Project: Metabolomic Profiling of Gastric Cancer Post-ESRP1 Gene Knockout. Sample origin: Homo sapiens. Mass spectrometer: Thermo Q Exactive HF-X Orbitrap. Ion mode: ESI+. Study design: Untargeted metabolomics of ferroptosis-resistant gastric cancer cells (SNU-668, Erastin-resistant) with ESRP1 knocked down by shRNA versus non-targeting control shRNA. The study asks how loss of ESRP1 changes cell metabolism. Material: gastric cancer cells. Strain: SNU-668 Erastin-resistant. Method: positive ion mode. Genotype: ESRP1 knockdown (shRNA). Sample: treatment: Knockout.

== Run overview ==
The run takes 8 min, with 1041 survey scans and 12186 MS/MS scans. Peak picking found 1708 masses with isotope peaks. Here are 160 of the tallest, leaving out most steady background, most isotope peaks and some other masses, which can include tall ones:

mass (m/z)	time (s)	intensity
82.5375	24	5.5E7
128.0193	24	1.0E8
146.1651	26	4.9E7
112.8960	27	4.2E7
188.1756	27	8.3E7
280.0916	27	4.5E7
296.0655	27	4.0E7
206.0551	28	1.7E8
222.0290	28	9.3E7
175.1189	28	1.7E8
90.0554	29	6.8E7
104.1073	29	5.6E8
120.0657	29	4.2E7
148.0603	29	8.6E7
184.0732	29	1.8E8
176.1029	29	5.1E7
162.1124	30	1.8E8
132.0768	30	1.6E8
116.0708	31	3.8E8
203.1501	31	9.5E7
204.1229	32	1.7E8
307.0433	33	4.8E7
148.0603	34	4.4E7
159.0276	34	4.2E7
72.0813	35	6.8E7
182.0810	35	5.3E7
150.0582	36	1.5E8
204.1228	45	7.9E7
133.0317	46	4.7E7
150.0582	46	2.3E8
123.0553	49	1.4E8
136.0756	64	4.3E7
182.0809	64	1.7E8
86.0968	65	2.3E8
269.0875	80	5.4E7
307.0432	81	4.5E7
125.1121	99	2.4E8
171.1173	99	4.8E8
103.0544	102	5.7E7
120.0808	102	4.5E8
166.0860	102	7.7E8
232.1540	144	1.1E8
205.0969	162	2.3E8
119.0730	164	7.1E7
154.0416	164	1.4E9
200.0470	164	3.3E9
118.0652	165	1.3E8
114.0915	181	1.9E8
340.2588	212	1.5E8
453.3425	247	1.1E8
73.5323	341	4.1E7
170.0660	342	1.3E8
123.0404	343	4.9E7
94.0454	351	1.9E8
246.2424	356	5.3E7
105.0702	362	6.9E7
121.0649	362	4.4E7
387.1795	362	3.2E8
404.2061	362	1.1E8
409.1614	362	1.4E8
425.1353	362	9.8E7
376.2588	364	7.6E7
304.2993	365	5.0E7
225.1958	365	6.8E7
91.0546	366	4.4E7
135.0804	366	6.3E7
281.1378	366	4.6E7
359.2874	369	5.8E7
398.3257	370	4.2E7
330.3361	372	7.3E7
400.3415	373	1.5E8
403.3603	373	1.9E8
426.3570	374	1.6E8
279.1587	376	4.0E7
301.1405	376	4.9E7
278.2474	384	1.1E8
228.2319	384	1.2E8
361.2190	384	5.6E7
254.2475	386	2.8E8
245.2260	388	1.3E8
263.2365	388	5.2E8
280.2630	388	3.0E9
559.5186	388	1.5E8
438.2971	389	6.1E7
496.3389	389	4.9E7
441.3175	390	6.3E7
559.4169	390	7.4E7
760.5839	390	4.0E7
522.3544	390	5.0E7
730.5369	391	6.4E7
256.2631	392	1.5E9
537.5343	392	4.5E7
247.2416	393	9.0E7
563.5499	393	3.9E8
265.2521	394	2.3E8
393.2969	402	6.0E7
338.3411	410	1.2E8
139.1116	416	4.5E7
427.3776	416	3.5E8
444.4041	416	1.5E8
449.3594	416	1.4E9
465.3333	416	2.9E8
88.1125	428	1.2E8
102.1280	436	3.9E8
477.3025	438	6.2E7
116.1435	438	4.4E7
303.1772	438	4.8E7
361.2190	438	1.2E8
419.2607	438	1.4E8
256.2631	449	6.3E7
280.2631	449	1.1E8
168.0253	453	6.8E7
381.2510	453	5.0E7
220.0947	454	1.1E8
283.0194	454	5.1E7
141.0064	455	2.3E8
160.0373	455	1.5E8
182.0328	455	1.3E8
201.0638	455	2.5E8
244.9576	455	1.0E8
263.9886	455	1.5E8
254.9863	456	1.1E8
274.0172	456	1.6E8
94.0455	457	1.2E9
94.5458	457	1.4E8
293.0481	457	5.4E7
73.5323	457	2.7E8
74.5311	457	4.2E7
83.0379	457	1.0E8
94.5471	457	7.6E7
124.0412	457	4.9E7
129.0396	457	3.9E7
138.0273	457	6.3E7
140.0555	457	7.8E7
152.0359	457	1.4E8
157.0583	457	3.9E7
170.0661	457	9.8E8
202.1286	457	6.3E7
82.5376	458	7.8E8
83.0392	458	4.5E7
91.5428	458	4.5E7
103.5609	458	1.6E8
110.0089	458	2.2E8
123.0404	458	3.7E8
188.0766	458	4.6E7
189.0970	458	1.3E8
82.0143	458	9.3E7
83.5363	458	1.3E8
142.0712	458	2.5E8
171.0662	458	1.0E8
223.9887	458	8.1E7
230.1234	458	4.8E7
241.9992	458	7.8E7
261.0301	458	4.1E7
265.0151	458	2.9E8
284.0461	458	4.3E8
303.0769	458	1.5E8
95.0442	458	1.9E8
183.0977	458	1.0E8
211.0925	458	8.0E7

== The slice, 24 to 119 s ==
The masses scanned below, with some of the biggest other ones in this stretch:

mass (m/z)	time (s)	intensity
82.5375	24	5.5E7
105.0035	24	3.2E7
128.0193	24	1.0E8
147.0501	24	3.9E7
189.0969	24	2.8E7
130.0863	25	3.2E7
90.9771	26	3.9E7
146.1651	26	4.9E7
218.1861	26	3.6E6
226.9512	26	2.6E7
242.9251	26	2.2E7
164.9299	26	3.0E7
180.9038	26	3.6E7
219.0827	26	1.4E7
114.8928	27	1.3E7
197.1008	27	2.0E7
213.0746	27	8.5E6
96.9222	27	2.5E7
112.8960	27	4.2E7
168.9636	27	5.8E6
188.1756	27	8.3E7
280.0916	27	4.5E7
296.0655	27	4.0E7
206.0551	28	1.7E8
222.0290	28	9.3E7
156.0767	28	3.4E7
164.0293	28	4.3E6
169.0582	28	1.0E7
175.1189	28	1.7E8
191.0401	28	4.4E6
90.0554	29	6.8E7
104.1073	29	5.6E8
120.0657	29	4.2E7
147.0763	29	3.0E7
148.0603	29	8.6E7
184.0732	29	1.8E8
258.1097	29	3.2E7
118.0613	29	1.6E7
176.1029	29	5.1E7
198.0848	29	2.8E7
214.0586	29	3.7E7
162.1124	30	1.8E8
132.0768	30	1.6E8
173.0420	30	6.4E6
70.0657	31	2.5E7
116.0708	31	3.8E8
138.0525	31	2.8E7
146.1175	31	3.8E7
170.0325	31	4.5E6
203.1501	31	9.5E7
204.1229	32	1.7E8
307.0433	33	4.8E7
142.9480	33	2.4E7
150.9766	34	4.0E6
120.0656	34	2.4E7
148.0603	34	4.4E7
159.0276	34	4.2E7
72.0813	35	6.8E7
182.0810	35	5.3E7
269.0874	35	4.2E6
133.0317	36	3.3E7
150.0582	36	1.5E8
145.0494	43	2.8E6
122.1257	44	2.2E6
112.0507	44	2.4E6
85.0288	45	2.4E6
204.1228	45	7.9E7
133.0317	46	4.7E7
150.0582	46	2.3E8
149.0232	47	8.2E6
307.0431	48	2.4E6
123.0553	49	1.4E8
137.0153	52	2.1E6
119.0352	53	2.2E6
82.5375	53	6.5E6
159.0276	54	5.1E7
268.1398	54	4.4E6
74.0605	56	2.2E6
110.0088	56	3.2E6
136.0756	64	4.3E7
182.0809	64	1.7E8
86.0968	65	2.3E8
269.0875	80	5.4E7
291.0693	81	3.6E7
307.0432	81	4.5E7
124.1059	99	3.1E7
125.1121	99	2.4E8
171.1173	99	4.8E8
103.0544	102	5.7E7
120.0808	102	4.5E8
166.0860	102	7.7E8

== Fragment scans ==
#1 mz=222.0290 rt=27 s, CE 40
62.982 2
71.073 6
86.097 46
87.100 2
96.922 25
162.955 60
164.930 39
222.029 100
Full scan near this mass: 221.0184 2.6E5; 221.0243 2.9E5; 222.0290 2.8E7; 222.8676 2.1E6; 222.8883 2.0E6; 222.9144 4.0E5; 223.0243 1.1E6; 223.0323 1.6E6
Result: [M+K]+ of C5H14NO4P, probably Phosphocholine, C[N+](C)(C)CCOP(=O)([O-])O.
Annotated peaks: 222.029 C5H14KNO4P+ precursor | 162.955 C2H5KO4P+ (C3H9N lost) | 86.097 C5H12N+
Structure candidates for C5H14NO4P [M+K]+, most likely first: Phosphocholine, C[N+](C)(C)CCOP(=O)([O-])O (0.87) | something else (0.13)

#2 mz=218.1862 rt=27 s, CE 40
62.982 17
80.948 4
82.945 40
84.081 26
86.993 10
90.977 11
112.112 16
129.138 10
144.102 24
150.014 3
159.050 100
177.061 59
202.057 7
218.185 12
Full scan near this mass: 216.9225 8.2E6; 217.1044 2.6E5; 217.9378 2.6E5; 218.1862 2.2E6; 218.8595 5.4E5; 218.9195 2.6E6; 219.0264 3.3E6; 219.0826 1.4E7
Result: The ion is C10H24N3O2+. A better scan would help confirm this. Much of the strong signal is not assigned to this ion. The spectrum may be mixed.

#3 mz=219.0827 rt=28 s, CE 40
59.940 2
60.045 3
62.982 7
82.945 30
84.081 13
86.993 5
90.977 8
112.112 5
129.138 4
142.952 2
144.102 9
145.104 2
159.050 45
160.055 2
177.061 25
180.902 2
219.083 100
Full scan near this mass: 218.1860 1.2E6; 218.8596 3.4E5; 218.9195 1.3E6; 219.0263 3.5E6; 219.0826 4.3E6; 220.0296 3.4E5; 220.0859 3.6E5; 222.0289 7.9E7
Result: No annotation. The spectrum may be mixed.

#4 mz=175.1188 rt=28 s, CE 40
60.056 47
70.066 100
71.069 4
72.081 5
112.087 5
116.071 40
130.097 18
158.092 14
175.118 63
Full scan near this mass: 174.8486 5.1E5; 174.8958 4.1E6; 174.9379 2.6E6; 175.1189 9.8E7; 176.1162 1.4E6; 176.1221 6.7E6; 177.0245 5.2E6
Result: Arginine, C6H14N4O2, [M+H]+, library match (level 2). SMILES C(CCC(N)C(=O)O)NC(=N)N. Class: Organic acids and derivatives / Carboxylic acids and derivatives.
Annotated peaks: 175.118 C6H15N4O2+ precursor | 158.092 C6H12N3O2+ (NH3 lost) | 130.097 C5H12N3O+ (CH3NO lost) | 116.071 C5H10NO2+ (*CCCC(N)C(=O)O) | 112.087 C5H10N3+ (CH5NO2 lost) | 72.081 C4H10N+ | 70.066 C4H8N+

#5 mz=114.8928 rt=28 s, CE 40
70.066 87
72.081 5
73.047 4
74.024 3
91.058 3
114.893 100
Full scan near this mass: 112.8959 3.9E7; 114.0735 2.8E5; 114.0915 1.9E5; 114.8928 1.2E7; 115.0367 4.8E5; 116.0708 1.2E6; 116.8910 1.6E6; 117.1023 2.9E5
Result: Unassigned.

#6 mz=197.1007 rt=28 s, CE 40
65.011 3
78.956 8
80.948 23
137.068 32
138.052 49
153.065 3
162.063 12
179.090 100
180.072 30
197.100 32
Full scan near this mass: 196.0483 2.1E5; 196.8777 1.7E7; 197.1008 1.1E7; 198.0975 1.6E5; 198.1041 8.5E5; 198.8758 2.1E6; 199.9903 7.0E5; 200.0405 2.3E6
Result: Comes out with scan 4, and the two masses fit one molecule, C6H14N4O2, as [M+H]+ there and [M+Na]+ here. [M+Na]+ of Arginine (C6H14N4O2); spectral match. N=C(N)NCCCC(N)C(=O)O.
Annotated peaks: 197.100 C6H14N4NaO2+ precursor | 179.090 C6H12N4NaO+ (H2O lost) | 138.052 C5H9NNaO2+ (CH5N3 lost) | 137.068 C5H10N2NaO+ (CH4N2O lost)

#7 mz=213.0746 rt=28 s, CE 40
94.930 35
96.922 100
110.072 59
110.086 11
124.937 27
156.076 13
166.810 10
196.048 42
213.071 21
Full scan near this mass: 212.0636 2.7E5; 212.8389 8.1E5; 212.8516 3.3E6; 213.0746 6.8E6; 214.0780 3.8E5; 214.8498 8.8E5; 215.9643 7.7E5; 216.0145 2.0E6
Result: Appears at about the same time as scan 4, and the two masses fit one molecule, C6H14N4O2, as [M+H]+ there and [M+K]+ here. The ion is then C6H14KN4O2+.

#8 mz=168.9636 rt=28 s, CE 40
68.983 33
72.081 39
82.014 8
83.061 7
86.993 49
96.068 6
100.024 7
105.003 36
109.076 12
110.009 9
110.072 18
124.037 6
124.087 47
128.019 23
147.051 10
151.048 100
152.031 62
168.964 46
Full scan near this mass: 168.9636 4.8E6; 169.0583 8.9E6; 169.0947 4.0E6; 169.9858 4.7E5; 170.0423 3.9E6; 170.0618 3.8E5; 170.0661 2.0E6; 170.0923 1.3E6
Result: Not annotated. The spectrum may be mixed.

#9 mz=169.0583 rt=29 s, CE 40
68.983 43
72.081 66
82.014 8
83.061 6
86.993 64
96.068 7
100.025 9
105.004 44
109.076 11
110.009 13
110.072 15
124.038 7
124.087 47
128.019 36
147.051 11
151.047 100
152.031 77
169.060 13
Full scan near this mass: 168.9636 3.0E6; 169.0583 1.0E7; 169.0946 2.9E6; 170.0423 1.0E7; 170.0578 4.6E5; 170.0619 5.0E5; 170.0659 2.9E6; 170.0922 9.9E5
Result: [M+Na]+ of C5H10N2O3, probably Glutamine, NC(=O)CCC(N)C(=O)O. Likely class: Carboxylic acids and derivatives.
Annotated peaks: 169.060 C5H10N2NaO3+ precursor | 152.031 C5H7NNaO3+ (NH3 lost) | 151.047 C5H8N2NaO2+ (H2O lost) | 124.038 C4H7NNaO2+ (CH3NO lost) | 83.061 C4H7N2+ (CH3NaO3 lost) | 72.081 C4H10N+ (CNNaO3 lost)
Structure candidates for C5H10N2O3 [M+Na]+, most likely first: Glutamine, NC(=O)CCC(N)C(=O)O (0.74) | something else (0.26)

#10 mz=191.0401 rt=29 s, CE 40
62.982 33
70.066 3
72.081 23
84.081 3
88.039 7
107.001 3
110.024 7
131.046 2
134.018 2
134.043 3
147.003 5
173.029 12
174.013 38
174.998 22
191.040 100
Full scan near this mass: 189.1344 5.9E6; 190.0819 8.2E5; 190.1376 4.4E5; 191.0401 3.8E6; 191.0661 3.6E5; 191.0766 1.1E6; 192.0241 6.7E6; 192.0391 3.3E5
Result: Elutes with scan 9, and the two masses fit one molecule, C5H10N2O3, as [M+Na]+ there and [M+2Na-H]+ here. From this scan alone: Losses from the precursor: NH3 to 174.013, H2O to 173.029.

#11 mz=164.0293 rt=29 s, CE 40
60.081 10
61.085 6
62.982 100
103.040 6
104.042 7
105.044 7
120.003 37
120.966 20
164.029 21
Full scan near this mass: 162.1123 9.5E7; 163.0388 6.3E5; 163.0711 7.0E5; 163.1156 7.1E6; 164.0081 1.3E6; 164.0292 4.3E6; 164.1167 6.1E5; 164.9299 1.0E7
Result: Unknown.

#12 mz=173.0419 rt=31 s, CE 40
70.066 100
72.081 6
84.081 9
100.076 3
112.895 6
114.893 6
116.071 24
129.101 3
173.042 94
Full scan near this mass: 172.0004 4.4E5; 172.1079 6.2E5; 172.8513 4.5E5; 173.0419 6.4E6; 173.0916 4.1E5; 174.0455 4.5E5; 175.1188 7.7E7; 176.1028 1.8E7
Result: Not annotated.

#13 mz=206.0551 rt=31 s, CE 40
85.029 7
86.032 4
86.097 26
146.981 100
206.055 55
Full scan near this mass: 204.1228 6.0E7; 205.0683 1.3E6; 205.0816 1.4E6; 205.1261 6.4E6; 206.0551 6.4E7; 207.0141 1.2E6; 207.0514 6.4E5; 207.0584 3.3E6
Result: Comes out with scan 1, and together they fit one molecule, C5H14NO4P, as [M+K]+ there and [M+Na]+ here. [M+Na]+ of C5H14NO4P, probably Phosphocholine, C[N+](C)(C)CCOP(=O)([O-])O. Likely class: Organic phosphoric acids and derivatives.
Annotated peaks: 206.055 C5H14NNaO4P+ precursor | 146.981 C2H5NaO4P+ (C3H9N lost) | 86.097 C5H12N+
Structure candidates for C5H14NO4P [M+Na]+, most likely first: Phosphocholine, C[N+](C)(C)CCOP(=O)([O-])O (0.90) | something else (0.10)

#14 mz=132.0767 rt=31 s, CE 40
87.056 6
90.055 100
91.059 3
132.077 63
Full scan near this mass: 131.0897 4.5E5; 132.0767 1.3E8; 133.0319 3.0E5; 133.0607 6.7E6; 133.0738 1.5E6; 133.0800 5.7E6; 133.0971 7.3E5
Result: [M+H]+ of C4H9N3O2, probably Creatine, CN(CC(=O)O)C(=N)N. Likely class: Carboxylic acids and derivatives.
Annotated peaks: 132.077 C4H10N3O2+ precursor | 90.055 C3H8NO2+ (CH2N2 lost) | 87.056 C3H7N2O+ (CH3NO lost)
Structure candidates for C4H9N3O2 [M+H]+, most likely first: Creatine, CN(CC(=O)O)C(=N)N (0.86) | something else (0.14)

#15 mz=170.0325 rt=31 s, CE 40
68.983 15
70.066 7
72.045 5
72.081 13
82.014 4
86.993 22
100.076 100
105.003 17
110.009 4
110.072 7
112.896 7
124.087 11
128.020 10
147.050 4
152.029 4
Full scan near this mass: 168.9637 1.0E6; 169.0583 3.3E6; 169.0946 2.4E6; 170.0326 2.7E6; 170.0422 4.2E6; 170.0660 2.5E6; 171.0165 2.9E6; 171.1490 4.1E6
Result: Comes out with scan 14, and together they fit one molecule, C4H9N3O2, as [M+H]+ there and [M+K]+ here. That would make the ion C4H9KN3O2+.

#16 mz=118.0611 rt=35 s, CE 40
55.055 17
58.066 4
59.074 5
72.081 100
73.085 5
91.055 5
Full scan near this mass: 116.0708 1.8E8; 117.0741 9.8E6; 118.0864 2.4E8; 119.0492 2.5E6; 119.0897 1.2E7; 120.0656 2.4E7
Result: The ion is C3H8N3O2+. A better scan would help confirm this. Much of the strong signal is not assigned to this ion. The spectrum may be mixed.

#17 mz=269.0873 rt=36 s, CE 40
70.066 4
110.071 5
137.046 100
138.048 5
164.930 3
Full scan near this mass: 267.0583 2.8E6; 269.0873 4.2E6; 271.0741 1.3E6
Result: [M+H]+ of C10H12N4O5, probably Inosine, O=c1nc[nH]c2c1ncn2C1OC(CO)C(O)C1O. Likely class: Purine nucleosides.
Annotated peaks: 137.046 C5H5N4O+ (*n1cnc2c(=O)nc[nH]c21) | 110.071 C5H8N3+ | 70.066 C4H8N+
Structure candidates for C10H12N4O5 [M+H]+, most likely first: Inosine, O=c1nc[nH]c2c1ncn2C1OC(CO)C(O)C1O (0.88) | something else (0.12)

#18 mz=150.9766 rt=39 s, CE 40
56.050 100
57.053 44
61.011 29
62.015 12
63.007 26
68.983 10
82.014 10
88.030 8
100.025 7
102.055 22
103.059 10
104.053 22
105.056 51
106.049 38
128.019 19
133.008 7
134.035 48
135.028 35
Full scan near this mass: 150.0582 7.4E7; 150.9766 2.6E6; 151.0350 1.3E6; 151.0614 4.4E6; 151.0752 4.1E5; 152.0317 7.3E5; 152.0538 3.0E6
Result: Unknown. The spectrum may be mixed.

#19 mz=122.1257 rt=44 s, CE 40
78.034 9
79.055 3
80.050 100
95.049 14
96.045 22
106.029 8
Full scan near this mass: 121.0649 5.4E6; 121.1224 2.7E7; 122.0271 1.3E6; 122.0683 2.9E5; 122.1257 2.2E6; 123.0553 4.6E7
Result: Not annotated.

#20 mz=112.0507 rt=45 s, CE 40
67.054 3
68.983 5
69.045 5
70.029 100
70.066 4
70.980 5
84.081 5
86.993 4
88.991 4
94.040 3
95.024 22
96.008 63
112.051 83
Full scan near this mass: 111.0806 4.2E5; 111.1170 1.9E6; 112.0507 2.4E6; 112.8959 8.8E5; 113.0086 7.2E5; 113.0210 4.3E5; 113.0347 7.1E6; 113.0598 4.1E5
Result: [M+H]+ of C4H5N3O, probably Cytosine, N=c1ccnc(O)[nH]1. Likely class: Diazines.
Annotated peaks: 112.051 C4H6N3O+ precursor | 95.024 C4H3N2O+ (NH3 lost) | 70.029 C3H4NO+ (CH2N2 lost) | 69.045 C3H5N2+ (HNCO lost)
Structure candidates for C4H5N3O [M+H]+, most likely first: Cytosine, N=c1ccnc(O)[nH]1 (0.71) | Isocytosine, Nc1nc(=O)cc[nH]1 (0.04) | something else (0.25)

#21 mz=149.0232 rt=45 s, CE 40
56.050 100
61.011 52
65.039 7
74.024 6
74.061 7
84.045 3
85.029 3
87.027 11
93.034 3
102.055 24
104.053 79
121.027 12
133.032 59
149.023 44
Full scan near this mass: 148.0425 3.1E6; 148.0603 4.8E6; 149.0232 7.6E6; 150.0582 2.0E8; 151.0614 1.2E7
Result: Ion formula probably C8H5O3+. Possibly formed in the source. Much of the strong signal is not assigned to this ion.

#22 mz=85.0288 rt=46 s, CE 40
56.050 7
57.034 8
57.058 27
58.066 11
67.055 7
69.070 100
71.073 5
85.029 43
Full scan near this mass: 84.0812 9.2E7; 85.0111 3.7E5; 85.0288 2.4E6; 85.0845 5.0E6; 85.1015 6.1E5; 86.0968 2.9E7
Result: Unknown. The spectrum may be mixed.

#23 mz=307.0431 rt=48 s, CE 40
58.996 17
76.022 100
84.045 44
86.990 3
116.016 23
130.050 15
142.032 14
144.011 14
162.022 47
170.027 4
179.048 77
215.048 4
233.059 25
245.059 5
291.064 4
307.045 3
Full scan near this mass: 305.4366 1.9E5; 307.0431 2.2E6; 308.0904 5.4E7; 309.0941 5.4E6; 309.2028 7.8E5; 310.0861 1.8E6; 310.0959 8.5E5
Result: Ion formula probably C10H12KN4O5+. Another ion of the same compound would help confirm this. Much of the strong signal is not assigned to this ion.

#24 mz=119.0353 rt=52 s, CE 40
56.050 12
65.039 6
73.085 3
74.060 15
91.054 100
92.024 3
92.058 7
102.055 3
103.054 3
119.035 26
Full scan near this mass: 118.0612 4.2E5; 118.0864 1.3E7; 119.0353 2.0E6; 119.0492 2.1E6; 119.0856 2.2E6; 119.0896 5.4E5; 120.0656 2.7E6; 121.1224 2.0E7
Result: Fragments with one fitting formula: 65.039 C5H5+, 56.050 C3H6N+. The spectrum may be mixed.

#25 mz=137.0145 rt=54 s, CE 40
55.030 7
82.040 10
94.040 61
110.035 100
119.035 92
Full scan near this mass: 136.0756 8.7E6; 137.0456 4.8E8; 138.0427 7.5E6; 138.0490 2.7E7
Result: No annotation. The spectrum may be mixed.

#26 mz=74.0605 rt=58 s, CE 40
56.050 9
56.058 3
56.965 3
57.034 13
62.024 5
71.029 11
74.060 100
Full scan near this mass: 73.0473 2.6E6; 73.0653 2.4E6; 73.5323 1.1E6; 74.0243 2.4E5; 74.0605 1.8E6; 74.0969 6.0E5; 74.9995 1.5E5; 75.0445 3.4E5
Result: Ion C3H8NO+, likely [M+H]+ of C3H7NO; structure open. The spectrum may be mixed.
Annotated peaks: 74.060 C3H8NO+ precursor | 57.034 C3H5O+ (NH3 lost) | 56.050 C3H6N+ (H2O lost)
Structure candidates for C3H7NO [M+H]+, most likely first: Propanamide, CCC(N)=O (0.32) | Aminoacetone, CC(=O)CN (0.12) | N-Methylacetamide, CNC(C)=O (0.09) | Acetone oxime, CC(C)=NO (0.06) | 3-Aminopropanal, NCCC=O (0.04) | something else (0.37)

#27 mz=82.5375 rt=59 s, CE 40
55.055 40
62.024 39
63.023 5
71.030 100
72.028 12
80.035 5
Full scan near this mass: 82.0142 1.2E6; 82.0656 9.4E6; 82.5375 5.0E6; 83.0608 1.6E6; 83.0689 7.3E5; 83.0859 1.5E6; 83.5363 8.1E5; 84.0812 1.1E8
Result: Not annotated. The spectrum may be mixed.

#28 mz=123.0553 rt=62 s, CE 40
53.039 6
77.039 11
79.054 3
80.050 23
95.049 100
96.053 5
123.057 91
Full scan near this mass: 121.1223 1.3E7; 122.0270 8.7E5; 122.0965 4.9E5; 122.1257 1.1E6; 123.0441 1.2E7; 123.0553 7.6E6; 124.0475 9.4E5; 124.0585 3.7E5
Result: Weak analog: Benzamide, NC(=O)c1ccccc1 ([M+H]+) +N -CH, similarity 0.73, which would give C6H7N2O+. Ranked ion formulas (unconfirmed): C6H7N2O+ 0.92. Top candidate: [M+H]+ of C6H6N2O. If C6H7N2O+: fragments: 80.050 C5H6N+, 53.039 C4H5+. The spectrum may be mixed.

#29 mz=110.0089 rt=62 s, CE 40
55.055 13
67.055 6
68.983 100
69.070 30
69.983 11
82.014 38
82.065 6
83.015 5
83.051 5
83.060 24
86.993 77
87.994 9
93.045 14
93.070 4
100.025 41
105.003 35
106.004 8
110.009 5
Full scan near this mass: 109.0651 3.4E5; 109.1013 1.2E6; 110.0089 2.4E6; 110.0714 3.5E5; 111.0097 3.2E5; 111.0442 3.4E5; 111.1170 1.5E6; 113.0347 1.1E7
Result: Probably not a sample metabolite as such: magnesium adduct ion, MgC3H4NO2+.

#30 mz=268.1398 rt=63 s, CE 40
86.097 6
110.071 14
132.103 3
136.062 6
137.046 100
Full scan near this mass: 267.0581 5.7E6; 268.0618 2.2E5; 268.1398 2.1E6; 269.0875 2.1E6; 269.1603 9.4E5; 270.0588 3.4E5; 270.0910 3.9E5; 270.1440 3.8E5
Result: Ion C11H18N5O3+, likely [M+H]+ of C11H17N5O3; structure open. A better scan would help confirm this.
Annotated peaks: 137.046 C5H5N4O+ | 136.062 C5H6N5+ | 110.071 C5H8N3+ | 86.097 C5H12N+

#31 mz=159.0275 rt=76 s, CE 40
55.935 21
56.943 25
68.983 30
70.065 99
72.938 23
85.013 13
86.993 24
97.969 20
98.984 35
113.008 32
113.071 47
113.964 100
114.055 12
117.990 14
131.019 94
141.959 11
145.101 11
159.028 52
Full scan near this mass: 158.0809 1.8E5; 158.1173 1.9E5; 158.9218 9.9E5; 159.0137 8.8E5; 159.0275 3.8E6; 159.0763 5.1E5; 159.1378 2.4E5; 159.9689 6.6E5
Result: The ion is C5H4N4NaO+. Possibly formed in the source. Much of the strong signal is not assigned to this ion.

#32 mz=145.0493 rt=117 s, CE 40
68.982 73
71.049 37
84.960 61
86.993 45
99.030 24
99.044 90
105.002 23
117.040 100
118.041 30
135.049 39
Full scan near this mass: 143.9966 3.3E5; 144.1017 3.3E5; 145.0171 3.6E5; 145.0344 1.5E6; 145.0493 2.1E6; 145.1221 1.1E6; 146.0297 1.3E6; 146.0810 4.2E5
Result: The ion is C6H9O4+. Much of the strong signal is not assigned to this ion. The spectrum may be mixed.

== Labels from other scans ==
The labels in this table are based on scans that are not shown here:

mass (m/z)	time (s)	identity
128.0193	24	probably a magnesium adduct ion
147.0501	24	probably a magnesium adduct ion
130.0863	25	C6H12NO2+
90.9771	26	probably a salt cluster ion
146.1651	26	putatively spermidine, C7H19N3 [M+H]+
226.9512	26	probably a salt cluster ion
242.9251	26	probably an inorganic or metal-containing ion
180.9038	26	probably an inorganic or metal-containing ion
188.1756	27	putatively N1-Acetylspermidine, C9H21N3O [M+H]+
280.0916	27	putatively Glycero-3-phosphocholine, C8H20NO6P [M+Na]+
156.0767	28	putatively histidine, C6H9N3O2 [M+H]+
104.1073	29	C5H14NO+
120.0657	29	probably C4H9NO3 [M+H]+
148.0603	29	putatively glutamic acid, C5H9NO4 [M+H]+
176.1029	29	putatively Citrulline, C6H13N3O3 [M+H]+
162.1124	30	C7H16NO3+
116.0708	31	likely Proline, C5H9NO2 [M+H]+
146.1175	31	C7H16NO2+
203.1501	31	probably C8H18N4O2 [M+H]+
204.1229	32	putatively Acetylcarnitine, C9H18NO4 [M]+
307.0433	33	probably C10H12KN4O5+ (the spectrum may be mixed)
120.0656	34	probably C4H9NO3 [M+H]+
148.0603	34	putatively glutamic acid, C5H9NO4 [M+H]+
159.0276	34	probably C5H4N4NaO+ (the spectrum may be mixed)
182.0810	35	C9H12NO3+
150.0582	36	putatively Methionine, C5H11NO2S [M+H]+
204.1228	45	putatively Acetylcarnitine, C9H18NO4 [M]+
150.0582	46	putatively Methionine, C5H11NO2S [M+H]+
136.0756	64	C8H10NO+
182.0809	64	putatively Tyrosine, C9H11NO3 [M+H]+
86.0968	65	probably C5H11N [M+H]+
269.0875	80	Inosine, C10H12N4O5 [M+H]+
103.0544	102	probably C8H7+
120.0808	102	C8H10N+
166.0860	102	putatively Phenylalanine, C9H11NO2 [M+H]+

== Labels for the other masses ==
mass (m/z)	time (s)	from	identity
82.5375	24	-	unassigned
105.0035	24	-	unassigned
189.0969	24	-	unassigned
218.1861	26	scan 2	probably C10H24N3O2+ (the spectrum may be mixed)
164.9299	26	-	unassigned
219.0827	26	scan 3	unassigned
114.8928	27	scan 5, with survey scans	probably an isotope peak of 112.8960
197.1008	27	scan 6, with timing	probably [M+Na]+ of the molecule that gives 175.1189 (putatively Arginine)
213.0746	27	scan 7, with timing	probably [M+K]+ of the molecule that gives 175.1189 (putatively Arginine)
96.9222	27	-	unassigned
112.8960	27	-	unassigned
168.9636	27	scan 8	unassigned
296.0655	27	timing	probably [M+K]+ of the molecule that gives 280.0916 (putatively Glycero-3-phosphocholine)
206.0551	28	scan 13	likely Phosphocholine, C5H14NO4P [M+Na]+
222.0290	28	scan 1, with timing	probably [M+K]+ of the molecule that gives 206.0551 (likely Phosphocholine)
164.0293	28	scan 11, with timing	probably [M+2Na-H]+ of the molecule that gives 120.0657 (C4H9NO3)
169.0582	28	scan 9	likely Glutamine, C5H10N2O3 [M+Na]+
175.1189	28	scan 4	putatively Arginine, C6H14N4O2 [M+H]+
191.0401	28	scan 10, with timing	probably [M+2Na-H]+ of the molecule that gives 169.0582 (likely Glutamine)
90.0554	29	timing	probably an in-source fragment of the molecule that gives 132.0768 (likely Creatine)
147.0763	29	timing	probably [M+H]+ of the molecule that gives 169.0582 (likely Glutamine)
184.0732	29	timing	probably [M+H]+ of the molecule that gives 206.0551 (likely Phosphocholine)
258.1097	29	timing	probably [M+H]+ of the molecule that gives 280.0916 (putatively Glycero-3-phosphocholine)
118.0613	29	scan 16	probably C3H8N3O2+ (the spectrum may be mixed)
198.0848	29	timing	probably [M+Na]+ of the molecule that gives 176.1029 (putatively Citrulline)
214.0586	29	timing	probably [M+K]+ of the molecule that gives 176.1029 (putatively Citrulline)
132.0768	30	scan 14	likely Creatine, C4H9N3O2 [M+H]+
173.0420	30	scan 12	unassigned
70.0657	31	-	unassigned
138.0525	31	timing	probably [M+Na]+ of the molecule that gives 116.0708 (likely Proline)
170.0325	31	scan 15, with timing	probably [M+K]+ of the molecule that gives 132.0768 (likely Creatine)
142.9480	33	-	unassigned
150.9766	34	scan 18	unassigned
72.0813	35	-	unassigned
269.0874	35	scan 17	likely Inosine, C10H12N4O5 [M+H]+
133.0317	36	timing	probably [M+H-NH3]+ of the molecule that gives 150.0582 (putatively Methionine)
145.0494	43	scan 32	probably C6H9O4+ (the spectrum may be mixed)
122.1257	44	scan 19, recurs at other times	unassigned (perhaps background, or a peak's tail)
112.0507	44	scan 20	likely Cytosine, C4H5N3O [M+H]+
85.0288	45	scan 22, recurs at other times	unassigned (perhaps background, or a peak's tail)
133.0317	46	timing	probably [M+H-NH3]+ of the molecule that gives 150.0582 (putatively Methionine)
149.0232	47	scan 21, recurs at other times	tentatively C8H5O3+ (the spectrum may be mixed) (perhaps background, or a peak's tail)
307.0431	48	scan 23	tentatively C10H12KN4O5+ (the spectrum may be mixed)
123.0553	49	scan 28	unassigned
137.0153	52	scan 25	unassigned
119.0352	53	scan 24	unassigned
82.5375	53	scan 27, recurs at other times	unassigned (perhaps background, or a peak's tail)
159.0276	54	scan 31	probably C5H4N4NaO+ (the spectrum may be mixed)
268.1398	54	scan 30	probably C11H17N5O3 [M+H]+
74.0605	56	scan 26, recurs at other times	probably C3H7NO [M+H]+ (the spectrum may be mixed) (perhaps background, or a peak's tail)
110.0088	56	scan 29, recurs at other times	probably a magnesium adduct ion (perhaps background, or a peak's tail)
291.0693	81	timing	probably [M+Na]+ of the molecule that gives 269.0875 (Inosine)
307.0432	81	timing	probably [M+K]+ of the molecule that gives 269.0875 (Inosine)
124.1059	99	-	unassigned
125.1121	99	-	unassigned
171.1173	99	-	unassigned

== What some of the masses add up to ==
- At 27 s, 3 masses probably come from one molecule, putatively Glycero-3-phosphocholine (C8H20NO6P): 280.0916 [M+Na]+, 258.1097 [M+H]+ and 296.0655 [M+K]+.
- At 28 s, 3 masses probably come from one molecule, likely Phosphocholine (C5H14NO4P): 206.0551 [M+Na]+, 184.0732 [M+H]+ and 222.0290 [M+K]+.
- At 28 s, 3 masses probably come from one molecule, putatively Arginine (C6H14N4O2): 175.1189 [M+H]+, 197.1008 [M+Na]+ and 213.0746 [M+K]+.
- At 28 s, 3 masses probably come from one molecule, likely Glutamine (C5H10N2O3): 169.0582 [M+Na]+, 147.0763 [M+H]+ and 191.0401 [M+2Na-H]+.
- At 29 s, 2 masses probably come from one molecule, C4H9NO3: 120.0657 [M+H]+ and 164.0293 [M+2Na-H]+.
- At 29 s, 3 masses probably come from one molecule, putatively Citrulline (C6H13N3O3): 176.1029 [M+H]+, 198.0848 [M+Na]+ and 214.0586 [M+K]+.
- At 30 s, 3 masses probably come from one molecule, likely Creatine (C4H9N3O2): 132.0768 [M+H]+, 170.0325 [M+K]+ and 90.0554 fragment.
- At 31 s, 2 masses probably come from one molecule, likely Proline (C5H9NO2): 116.0708 [M+H]+ and 138.0525 [M+Na]+.
- At 36 s, 2 masses probably come from one molecule, putatively Methionine (C5H11NO2S): 150.0582 [M+H]+ and 133.0317 [M+H-NH3]+.
- At 46 s, 2 masses probably come from one molecule, putatively Methionine (C5H11NO2S): 150.0582 [M+H]+ and 133.0317 [M+H-NH3]+.
- At 80 s, 3 masses probably come from one molecule, Inosine (C10H12N4O5): 269.0875 [M+H]+, 291.0693 [M+Na]+ and 307.0432 [M+K]+.